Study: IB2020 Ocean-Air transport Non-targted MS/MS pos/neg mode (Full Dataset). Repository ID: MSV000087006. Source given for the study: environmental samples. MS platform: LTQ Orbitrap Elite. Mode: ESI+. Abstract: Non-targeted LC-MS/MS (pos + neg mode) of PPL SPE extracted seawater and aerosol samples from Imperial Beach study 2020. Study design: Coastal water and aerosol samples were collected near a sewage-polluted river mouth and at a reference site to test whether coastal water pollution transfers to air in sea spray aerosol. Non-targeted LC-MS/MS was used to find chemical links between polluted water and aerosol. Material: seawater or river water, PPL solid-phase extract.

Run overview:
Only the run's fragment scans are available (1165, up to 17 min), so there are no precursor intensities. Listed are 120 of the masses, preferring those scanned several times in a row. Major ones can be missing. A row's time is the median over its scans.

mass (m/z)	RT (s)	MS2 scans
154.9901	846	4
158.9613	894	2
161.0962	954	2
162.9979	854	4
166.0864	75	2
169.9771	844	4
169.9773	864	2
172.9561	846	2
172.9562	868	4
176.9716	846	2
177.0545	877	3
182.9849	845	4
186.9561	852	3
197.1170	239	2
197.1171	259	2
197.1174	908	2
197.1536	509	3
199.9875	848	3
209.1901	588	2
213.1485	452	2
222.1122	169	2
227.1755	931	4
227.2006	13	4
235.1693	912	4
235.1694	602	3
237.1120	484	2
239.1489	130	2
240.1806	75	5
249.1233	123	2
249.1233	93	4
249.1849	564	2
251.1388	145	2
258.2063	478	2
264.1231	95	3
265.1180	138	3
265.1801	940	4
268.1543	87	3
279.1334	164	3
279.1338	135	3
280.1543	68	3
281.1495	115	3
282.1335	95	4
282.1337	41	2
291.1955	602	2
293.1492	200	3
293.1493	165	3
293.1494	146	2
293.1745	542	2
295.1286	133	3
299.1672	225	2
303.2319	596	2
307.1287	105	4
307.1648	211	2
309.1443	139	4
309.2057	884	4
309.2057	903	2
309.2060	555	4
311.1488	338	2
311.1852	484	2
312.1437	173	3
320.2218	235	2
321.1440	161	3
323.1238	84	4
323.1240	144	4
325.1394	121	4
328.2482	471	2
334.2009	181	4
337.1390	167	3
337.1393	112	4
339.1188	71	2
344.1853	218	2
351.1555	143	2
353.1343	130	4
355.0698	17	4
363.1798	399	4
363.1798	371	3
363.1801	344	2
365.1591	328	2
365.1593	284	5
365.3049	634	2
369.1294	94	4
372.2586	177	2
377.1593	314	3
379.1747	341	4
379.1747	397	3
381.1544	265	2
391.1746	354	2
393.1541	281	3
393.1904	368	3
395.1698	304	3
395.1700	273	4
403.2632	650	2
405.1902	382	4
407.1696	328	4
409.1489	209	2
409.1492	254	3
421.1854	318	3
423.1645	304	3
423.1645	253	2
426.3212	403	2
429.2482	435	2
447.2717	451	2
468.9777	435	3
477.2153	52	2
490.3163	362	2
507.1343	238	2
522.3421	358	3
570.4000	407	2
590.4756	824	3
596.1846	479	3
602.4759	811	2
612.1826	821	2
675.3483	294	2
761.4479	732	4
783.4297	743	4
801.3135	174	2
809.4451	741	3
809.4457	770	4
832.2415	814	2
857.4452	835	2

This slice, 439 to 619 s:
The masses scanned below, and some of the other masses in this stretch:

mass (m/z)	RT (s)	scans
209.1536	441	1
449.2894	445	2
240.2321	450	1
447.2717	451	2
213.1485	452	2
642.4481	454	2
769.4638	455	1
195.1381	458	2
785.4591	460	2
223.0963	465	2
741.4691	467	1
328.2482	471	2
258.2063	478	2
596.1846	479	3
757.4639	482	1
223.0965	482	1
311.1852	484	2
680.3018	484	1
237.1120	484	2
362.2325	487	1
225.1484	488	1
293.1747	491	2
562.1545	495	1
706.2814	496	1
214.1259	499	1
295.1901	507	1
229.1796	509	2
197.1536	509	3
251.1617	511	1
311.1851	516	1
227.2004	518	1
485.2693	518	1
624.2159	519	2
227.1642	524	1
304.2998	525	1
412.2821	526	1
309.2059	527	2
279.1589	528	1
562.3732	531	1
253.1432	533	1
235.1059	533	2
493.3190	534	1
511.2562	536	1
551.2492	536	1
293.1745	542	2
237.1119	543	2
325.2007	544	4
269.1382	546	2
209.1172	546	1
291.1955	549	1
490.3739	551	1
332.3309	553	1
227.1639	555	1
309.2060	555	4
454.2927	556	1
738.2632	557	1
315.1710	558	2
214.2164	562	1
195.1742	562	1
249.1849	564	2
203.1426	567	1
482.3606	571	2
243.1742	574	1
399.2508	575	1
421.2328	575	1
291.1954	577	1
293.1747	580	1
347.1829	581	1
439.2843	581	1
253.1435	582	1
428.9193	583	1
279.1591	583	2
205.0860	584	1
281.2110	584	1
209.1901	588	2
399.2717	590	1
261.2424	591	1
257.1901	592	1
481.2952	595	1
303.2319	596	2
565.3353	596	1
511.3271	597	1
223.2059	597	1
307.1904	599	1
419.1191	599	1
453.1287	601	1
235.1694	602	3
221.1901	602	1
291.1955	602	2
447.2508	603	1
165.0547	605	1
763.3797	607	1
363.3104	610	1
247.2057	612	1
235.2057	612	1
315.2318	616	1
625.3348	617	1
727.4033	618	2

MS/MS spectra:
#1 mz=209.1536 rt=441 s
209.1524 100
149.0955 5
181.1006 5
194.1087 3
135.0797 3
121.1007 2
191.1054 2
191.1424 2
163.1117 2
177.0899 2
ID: C13H21O2+; most likely C13H20O2 as [M+H]+. No structure assigned.
Annotated peaks:
  121.1007 C9H13+ (C4H8O2 lost)
  135.0797 C9H11O+ (C4H10O lost)
  149.0955 C10H13O+ (C3H8O lost)
  163.1117 C11H15O+ (C2H6O lost)
  191.1424 C13H19O+ (H2O lost)
  209.1524 C13H21O2+ precursor

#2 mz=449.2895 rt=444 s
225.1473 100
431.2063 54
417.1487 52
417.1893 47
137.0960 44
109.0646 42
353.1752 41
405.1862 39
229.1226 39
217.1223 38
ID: Possibly a dimer of the ion at 225.1473.

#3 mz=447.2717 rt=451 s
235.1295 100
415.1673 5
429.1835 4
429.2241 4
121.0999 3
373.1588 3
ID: Composition C24H40NaO6+; not identified further.
Annotated peaks:
  235.1295 C12H20NaO3+

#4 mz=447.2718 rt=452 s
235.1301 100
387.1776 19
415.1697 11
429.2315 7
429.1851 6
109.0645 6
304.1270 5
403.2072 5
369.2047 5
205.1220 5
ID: Tentative composition C24H40NaO6+. A better scan would help confirm this.
Annotated peaks:
  109.0645 C7H9O+
  205.1220 C13H17O2+
  235.1301 C12H20NaO3+
  403.2072 C21H32NaO6+ (C3H8 lost)

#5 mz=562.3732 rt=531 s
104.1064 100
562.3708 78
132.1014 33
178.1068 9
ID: Tentatively LDGCC 22:6, CCC=CCC=CCC=CCC=CCC=CCC=CCCC(=O)OCC(O)COC(OCC[N+](C)(C)C)C(=O)[O-] or a related isomer (C32H51NO7, [M+H]+).
Annotated peaks:
  104.1064 C5H14NO+
  132.1014 C6H14NO2+
  178.1068 C7H16NO4+
  562.3708 C32H52NO7+ precursor

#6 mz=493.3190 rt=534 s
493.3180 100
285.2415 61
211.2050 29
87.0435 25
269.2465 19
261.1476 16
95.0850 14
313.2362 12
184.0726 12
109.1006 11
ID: Formula candidates: C25H49O7S+ 0.49. By mass alone: 109.1006 C8H13+, 95.0850 C7H11+, 87.0435 C4H7O2+.

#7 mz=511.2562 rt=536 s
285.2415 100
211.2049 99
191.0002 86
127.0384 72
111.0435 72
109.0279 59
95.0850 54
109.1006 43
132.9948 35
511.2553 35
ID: A weak lead: SQMG 14:0, C23H44O11S, [M+H-H2O]+.
Annotated peaks:
  95.0850 C7H11+
  109.0279 C6H5O2+
  109.1006 C8H13+
  111.0435 C6H7O2+
  127.0384 C6H7O3+
  132.9948 C4H5O3S+
  191.0002 C6H7O5S+
  211.2049 C14H27O+
  285.2415 C17H33O3+
  511.2553 C23H43O10S+ precursor

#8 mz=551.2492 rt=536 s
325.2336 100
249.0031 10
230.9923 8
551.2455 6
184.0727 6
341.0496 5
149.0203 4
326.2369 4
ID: Probably SQMG 14:0, C23H44O11S, as [M+Na]+.
Annotated peaks:
  341.0496 C9H18NaO10S+
  551.2455 C23H44NaO11S+ precursor

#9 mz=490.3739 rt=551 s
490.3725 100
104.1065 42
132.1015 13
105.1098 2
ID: [M+H]+ of C26H51NO7; probably LDGCC 16:0, CCCCCCCCCCCCCCCC(=O)OCC(O)COC(OCC[N+](C)(C)C)C(=O)[O-] or a near isomer.
Annotated peaks:
  104.1065 C5H14NO+
  132.1015 C6H14NO2+
  490.3725 C26H52NO7+ precursor

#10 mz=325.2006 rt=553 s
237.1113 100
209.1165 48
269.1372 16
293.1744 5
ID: C18H29O5+; most likely C18H28O5 as [M+H]+. No structure assigned.
Annotated peaks:
  209.1165 C12H17O3+
  237.1113 C13H17O4+ (C5H12O lost)
  269.1372 C14H21O5+ (C4H8 lost)
  293.1744 C17H25O4+ (CH4O lost)

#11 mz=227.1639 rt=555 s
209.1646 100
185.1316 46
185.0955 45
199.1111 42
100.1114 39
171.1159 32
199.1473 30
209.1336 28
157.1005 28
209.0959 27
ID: Composition C13H23O3+; not identified further. A better scan would help confirm this.

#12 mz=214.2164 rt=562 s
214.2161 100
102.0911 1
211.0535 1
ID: Tentative composition C13H28NO+.
Annotated peaks:
  102.0911 C5H12NO+
  214.2161 C13H28NO+ precursor

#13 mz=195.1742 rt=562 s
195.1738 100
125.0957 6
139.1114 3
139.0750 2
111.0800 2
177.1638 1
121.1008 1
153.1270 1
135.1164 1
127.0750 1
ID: C13H23O+; most likely C13H22O as [M+H]+. No structure assigned.
Annotated peaks:
  111.0800 C7H11O+ (C6H12 lost)
  121.1008 C9H13+ (C4H10O lost)
  125.0957 C8H13O+ (C5H10 lost)
  135.1164 C10H15+ (C3H8O lost)
  139.1114 C9H15O+ (C4H8 lost)
  153.1270 C10H17O+ (C3H6 lost)
  177.1638 C13H21+ (H2O lost)
  195.1738 C13H23O+ precursor

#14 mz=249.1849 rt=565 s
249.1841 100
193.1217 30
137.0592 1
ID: [M+H]+ of C16H24O2, probably 3',5'-Bis(tert-butyl)-4'-hydroxyacetophenone, CC(=O)c1cc(C(C)(C)C)c(O)c(C(C)(C)C)c1.
Possible structures for C16H24O2 [M+H]+ (probability):
  3',5'-Bis(tert-butyl)-4'-hydroxyacetophenone, CC(=O)c1cc(C(C)(C)C)c(O)c(C(C)(C)C)c1, p=0.86
  1-(3,5-dibutyl-4-hydroxyphenyl)ethanone, CCCCc1cc(C(C)=O)cc(CCCC)c1O, p=0.04
  none of these, p=0.10
Annotated peaks:
  193.1217 C12H17O2+ from *c1cc(C(C)=O)cc(C(C)(C)C)c1O
  249.1841 C16H25O2+ precursor

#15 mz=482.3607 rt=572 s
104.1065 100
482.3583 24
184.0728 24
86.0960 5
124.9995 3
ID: Probably LPC O-16:0, C24H52NO6P, as [M+H]+.
Annotated peaks:
  86.0960 C5H12N+
  104.1065 C5H14NO+
  184.0728 C5H15NO4P+
  482.3583 C24H53NO6P+ precursor

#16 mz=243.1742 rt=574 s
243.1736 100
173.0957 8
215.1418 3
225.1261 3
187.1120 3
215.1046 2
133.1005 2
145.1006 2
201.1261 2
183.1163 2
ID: Composition C17H23O+; not identified further.
Annotated peaks:
  133.1005 C10H13+
  145.1006 C11H13+ (C6H10O lost)
  173.0957 C12H13O+ (C5H10 lost)
  183.1163 C14H15+ (C3H8O lost)
  187.1120 C13H15O+ (C4H8 lost)
  201.1261 C14H17O+ (C3H6 lost)
  215.1418 C15H19O+ (C2H4 lost)
  243.1736 C17H23O+ precursor

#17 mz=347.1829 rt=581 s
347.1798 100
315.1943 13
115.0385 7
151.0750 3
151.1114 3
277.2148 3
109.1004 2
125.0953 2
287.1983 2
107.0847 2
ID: Formula candidates: C20H27O5+ 0.74. If C20H27O5+: fragments: 151.1114 C10H15O+, 151.0750 C9H11O2+, 125.0953 C8H13O+, 115.0385 C5H7O3+, 109.1004 C8H13+, 107.0847 C8H11+.

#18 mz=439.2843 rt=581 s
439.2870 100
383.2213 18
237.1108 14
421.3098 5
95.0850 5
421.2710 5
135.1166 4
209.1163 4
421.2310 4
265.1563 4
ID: Losses from the precursor: H2O to 421.2710, C4H8 to 383.2213. By mass alone: 135.1166 C10H15+, 95.0850 C7H11+.

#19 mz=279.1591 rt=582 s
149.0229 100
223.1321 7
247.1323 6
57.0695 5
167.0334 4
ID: Tentative composition C14H24NaO4+.

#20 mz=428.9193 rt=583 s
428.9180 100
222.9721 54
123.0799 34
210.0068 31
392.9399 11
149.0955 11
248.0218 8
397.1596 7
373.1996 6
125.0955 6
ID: Losses from the precursor: HCl to 392.9399.

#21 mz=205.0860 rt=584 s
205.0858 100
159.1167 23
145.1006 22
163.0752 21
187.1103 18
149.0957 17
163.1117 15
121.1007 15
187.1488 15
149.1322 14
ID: Composition C12H13O3+; not identified further. Possibly formed in the source.
Annotated peaks:
  121.1007 C9H13+ (C3O3 lost)
  149.0957 C10H13O+ (C2O2 lost)
  163.0752 C10H11O2+ (C2H2O lost)
  205.0858 C12H13O3+ precursor

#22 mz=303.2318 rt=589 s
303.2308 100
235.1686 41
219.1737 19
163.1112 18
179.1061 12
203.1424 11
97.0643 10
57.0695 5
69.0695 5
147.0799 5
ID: Composition C20H31O2+; not identified further.
Annotated peaks:
  57.0695 C4H9+
  69.0695 C5H9+
  97.0643 C6H9O+
  147.0799 C10H11O+
  163.1112 C11H15O+
  179.1061 C11H15O2+
  203.1424 C14H19O+
  219.1737 C15H23O+ (C5H8O lost)
  235.1686 C15H23O2+ (C5H8 lost)
  303.2308 C20H31O2+ precursor

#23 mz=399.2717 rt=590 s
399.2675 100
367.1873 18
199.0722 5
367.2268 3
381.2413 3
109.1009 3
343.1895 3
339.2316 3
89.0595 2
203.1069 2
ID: By mass alone: 109.1009 C8H13+, 89.0595 C4H9O2+.

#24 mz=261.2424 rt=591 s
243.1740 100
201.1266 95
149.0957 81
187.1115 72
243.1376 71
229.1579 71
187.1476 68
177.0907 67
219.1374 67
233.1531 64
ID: Composition C15H33O3+; not identified further. A better scan would help confirm this.

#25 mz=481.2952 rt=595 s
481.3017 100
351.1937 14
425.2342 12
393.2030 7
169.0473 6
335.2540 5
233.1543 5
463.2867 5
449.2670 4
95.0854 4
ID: Losses from the precursor: CH4O to 449.2670, C4H8 to 425.2342. By mass alone: 95.0854 C7H11+.

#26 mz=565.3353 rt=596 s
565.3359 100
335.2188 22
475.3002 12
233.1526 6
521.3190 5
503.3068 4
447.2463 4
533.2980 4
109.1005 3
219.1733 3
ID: C29H50NaO9+; most likely C29H50O9 as [M+Na]+. No structure assigned. A better scan would help confirm this.
Annotated peaks:
  109.1005 C8H13+
  219.1733 C15H23O+
  233.1526 C15H21O2+
  565.3359 C29H50NaO9+ precursor

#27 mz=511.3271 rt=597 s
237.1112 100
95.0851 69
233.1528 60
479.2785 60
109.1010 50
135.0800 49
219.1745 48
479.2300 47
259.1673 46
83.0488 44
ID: Tentative composition C28H47O8+. A better scan would help confirm this.
Annotated peaks:
  83.0488 C5H7O+
  95.0851 C7H11+
  109.1010 C8H13+
  135.0800 C9H11O+
  219.1745 C15H23O+
  233.1528 C15H21O2+
  237.1112 C13H17O4+
  259.1673 C17H23O2+

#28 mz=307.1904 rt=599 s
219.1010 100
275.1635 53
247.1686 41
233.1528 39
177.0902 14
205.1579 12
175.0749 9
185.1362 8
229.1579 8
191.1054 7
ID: C18H27O4+; most likely C18H26O4 as [M+H]+. No structure assigned.
Annotated peaks:
  175.0749 C11H11O2+
  177.0902 C11H13O2+
  191.1054 C12H15O2+
  205.1579 C14H21O+
  219.1010 C13H15O3+ (C5H12O lost)
  229.1579 C16H21O+ (C2H6O3 lost)
  233.1528 C15H21O2+ (C3H6O2 lost)
  247.1686 C16H23O2+ (C2H4O2 lost)
  275.1635 C17H23O3+ (CH4O lost)

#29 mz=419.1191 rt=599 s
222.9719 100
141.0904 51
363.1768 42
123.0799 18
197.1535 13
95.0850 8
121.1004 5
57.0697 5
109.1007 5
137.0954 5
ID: By mass alone: 121.1004 C9H13+, 109.1007 C8H13+, 95.0850 C7H11+, 57.0697 C4H9+.

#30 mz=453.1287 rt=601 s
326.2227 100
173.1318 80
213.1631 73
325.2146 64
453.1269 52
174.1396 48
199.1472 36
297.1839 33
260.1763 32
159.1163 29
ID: By mass alone: 173.1318 C13H17+, 159.1163 C12H15+.

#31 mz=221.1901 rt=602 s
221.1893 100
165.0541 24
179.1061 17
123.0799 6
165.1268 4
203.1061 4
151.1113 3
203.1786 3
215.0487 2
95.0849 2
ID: C15H25O+; most likely C15H24O as [M+H]+. No structure assigned.

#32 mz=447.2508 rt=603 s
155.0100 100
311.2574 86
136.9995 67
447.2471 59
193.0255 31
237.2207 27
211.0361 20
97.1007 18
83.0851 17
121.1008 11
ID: Tentative composition C22H40O7P+. Class: Glycerophospholipids.
Annotated peaks:
  83.0851 C6H11+
  97.1007 C7H13+
  121.1008 C9H13+
  136.9995 C3H6O4P+
  155.0100 C3H8O5P+
  193.0255 C6H10O5P+
  211.0361 C6H12O6P+
  237.2207 C16H29O+
  311.2574 C19H35O3+
  447.2471 C22H40O7P+ precursor

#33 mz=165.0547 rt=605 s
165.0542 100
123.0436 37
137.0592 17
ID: Composition C9H9O3+; not identified further.
Annotated peaks:
  123.0436 C7H7O2+ (C2H2O lost)
  137.0592 C8H9O2+ (CO lost)
  165.0542 C9H9O3+ precursor

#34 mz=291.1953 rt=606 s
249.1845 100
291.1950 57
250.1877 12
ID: Composition C18H27O3+; not identified further. A better scan would help confirm this.
Annotated peaks:
  249.1845 C16H25O2+ (C2H2O lost)
  291.1950 C18H27O3+ precursor

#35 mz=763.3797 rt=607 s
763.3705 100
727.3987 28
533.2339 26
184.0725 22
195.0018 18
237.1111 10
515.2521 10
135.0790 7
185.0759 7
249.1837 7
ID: Losses from the precursor: HCl to 727.3987.

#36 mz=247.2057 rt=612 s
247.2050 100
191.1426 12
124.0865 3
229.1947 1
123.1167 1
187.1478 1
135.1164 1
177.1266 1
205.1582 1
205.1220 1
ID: Composition C17H27O+; not identified further.
Annotated peaks:
  123.1167 C9H15+
  135.1164 C10H15+
  177.1266 C12H17O+ (C5H10 lost)
  187.1478 C14H19+ (C3H8O lost)
  191.1426 C13H19O+ (C4H8 lost)
  205.1582 C14H21O+ (C3H6 lost)
  229.1947 C17H25+ (H2O lost)
  247.2050 C17H27O+ precursor

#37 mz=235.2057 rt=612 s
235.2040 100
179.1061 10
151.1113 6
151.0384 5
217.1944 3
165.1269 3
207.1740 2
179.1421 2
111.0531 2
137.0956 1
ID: Composition C16H27O+; not identified further.
Possible structures for C16H26O [M+H]+ (probability):
  CC1CC(C)(C)C2=C(CC3(C)OC3C2)C1(C)C, p=0.13
  CCCC12CCC3(C1)C(CCCC3(C)C)C2=O, p=0.12
  C=CC1OC1(C)CCC=C(C)CCC=C(C)C (in silico), p=0.04
  none of these, p=0.71
Annotated peaks:
  137.0956 C9H13O+ (C7H14 lost)
  151.1113 C10H15O+ (C6H12 lost)
  165.1269 C11H17O+ (C5H10 lost)
  179.1421 C12H19O+ (C4H8 lost)
  207.1740 C14H23O+ (C2H4 lost)
  217.1944 C16H25+ (H2O lost)
  235.2040 C16H27O+ precursor

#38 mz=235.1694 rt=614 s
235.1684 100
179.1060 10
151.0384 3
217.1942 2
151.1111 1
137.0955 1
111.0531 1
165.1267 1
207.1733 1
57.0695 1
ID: C15H23O2+; most likely C15H22O2 as [M+H]+. No structure assigned.
Annotated peaks:
  57.0695 C4H9+
  137.0955 C9H13O+ (C6H10O lost)
  151.1111 C10H15O+ (C5H8O lost)
  165.1267 C11H17O+ (C4H6O lost)
  179.1060 C11H15O2+ (C4H8 lost)
  207.1733 C14H23O+ (CO lost)
  235.1684 C15H23O2+ precursor

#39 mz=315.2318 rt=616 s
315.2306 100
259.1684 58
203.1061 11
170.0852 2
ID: C21H31O2+; most likely C21H30O2 as [M+H]+. No structure assigned.
Annotated peaks:
  203.1061 C13H15O2+
  259.1684 C17H23O2+ (C4H8 lost)
  315.2306 C21H31O2+ precursor

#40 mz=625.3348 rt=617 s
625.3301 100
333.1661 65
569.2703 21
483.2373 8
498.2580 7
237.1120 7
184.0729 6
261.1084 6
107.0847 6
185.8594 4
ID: Losses from the precursor: C4H8 to 569.2703. By mass alone: 107.0847 C8H11+.

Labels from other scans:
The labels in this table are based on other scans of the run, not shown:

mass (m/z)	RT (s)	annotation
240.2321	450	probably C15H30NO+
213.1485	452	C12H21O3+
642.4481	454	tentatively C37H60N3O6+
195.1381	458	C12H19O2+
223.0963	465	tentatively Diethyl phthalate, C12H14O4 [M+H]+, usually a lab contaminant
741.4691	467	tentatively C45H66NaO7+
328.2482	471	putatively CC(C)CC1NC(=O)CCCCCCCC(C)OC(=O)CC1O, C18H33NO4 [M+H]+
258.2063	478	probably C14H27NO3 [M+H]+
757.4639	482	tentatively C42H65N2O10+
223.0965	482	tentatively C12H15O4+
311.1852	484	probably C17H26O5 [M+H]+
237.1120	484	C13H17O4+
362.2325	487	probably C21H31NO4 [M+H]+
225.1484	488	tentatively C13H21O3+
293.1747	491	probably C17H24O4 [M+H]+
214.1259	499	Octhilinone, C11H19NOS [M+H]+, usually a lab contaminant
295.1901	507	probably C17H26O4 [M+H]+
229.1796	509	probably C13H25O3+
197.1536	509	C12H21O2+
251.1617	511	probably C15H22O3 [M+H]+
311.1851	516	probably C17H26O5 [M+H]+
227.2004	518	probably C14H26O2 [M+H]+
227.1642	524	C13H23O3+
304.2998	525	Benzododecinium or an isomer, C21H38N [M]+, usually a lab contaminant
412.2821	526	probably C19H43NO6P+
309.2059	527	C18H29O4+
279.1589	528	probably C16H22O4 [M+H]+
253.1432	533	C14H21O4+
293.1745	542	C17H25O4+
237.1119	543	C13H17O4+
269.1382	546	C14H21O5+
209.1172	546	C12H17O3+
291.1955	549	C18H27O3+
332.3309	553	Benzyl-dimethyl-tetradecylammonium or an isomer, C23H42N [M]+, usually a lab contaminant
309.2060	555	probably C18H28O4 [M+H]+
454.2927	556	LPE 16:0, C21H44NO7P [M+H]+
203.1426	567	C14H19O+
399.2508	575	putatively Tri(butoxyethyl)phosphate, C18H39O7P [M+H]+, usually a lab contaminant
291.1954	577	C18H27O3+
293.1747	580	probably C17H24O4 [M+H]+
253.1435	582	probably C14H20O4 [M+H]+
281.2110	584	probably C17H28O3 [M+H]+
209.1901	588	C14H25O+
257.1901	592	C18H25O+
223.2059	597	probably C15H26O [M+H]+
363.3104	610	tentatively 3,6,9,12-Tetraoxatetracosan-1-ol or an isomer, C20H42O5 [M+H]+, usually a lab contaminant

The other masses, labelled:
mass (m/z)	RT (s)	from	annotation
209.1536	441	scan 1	probably C13H20O2 [M+H]+
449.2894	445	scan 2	unknown
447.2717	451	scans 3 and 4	C24H40NaO6+
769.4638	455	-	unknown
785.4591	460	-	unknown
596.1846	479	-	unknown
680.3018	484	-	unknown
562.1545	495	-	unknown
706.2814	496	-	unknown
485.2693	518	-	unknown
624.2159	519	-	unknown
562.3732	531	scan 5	tentatively LDGCC 22:6 or an isomer, C32H51NO7 [M+H]+
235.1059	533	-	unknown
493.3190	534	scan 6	unknown
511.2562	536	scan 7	tentatively SQMG 14:0, C23H44O11S [M+H-H2O]+
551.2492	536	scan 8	likely SQMG 14:0, C23H44O11S [M+Na]+
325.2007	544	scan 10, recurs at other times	probably C18H28O5 [M+H]+ (perhaps background, or a peak's tail)
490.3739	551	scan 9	likely LDGCC 16:0 or an isomer, C26H51NO7 [M+H]+
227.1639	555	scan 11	probably C13H23O3+
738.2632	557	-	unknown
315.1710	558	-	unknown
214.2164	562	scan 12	tentatively C13H28NO+
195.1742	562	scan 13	probably C13H22O [M+H]+
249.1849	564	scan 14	likely 3',5'-Bis(tert-butyl)-4'-hydroxyacetophenone, C16H24O2 [M+H]+, usually a lab contaminant
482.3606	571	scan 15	likely LPC O-16:0, C24H52NO6P [M+H]+
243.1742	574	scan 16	C17H23O+
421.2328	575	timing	probably [M+Na]+ of the molecule that gives 399.2508 (putatively Tri(butoxyethyl)phosphate), usually a lab contaminant
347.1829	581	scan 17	unknown
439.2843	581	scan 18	unknown
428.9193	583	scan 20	unknown
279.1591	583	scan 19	tentatively C14H24NaO4+
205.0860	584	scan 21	C12H13O3+
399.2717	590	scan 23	unknown
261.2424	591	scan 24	probably C15H33O3+
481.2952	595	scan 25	unknown
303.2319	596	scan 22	C20H31O2+
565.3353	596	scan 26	probably C29H50O9 [M+Na]+
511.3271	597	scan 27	tentatively C28H47O8+
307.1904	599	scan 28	probably C18H26O4 [M+H]+
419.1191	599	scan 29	unknown
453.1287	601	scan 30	unknown
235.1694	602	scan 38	probably C15H22O2 [M+H]+
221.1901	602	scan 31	probably C15H24O [M+H]+
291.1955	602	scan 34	probably C18H27O3+
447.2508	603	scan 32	tentatively C22H40O7P+
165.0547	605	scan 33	C9H9O3+
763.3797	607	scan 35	unknown
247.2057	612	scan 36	C17H27O+
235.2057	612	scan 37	C16H27O+
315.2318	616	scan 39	probably C21H30O2 [M+H]+
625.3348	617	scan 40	unknown
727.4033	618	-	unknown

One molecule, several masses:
- At 575 s, 2 masses probably come from one molecule, putatively Tri(butoxyethyl)phosphate (C18H39O7P), usually a lab contaminant: 399.2508 [M+H]+ and 421.2328 [M+Na]+.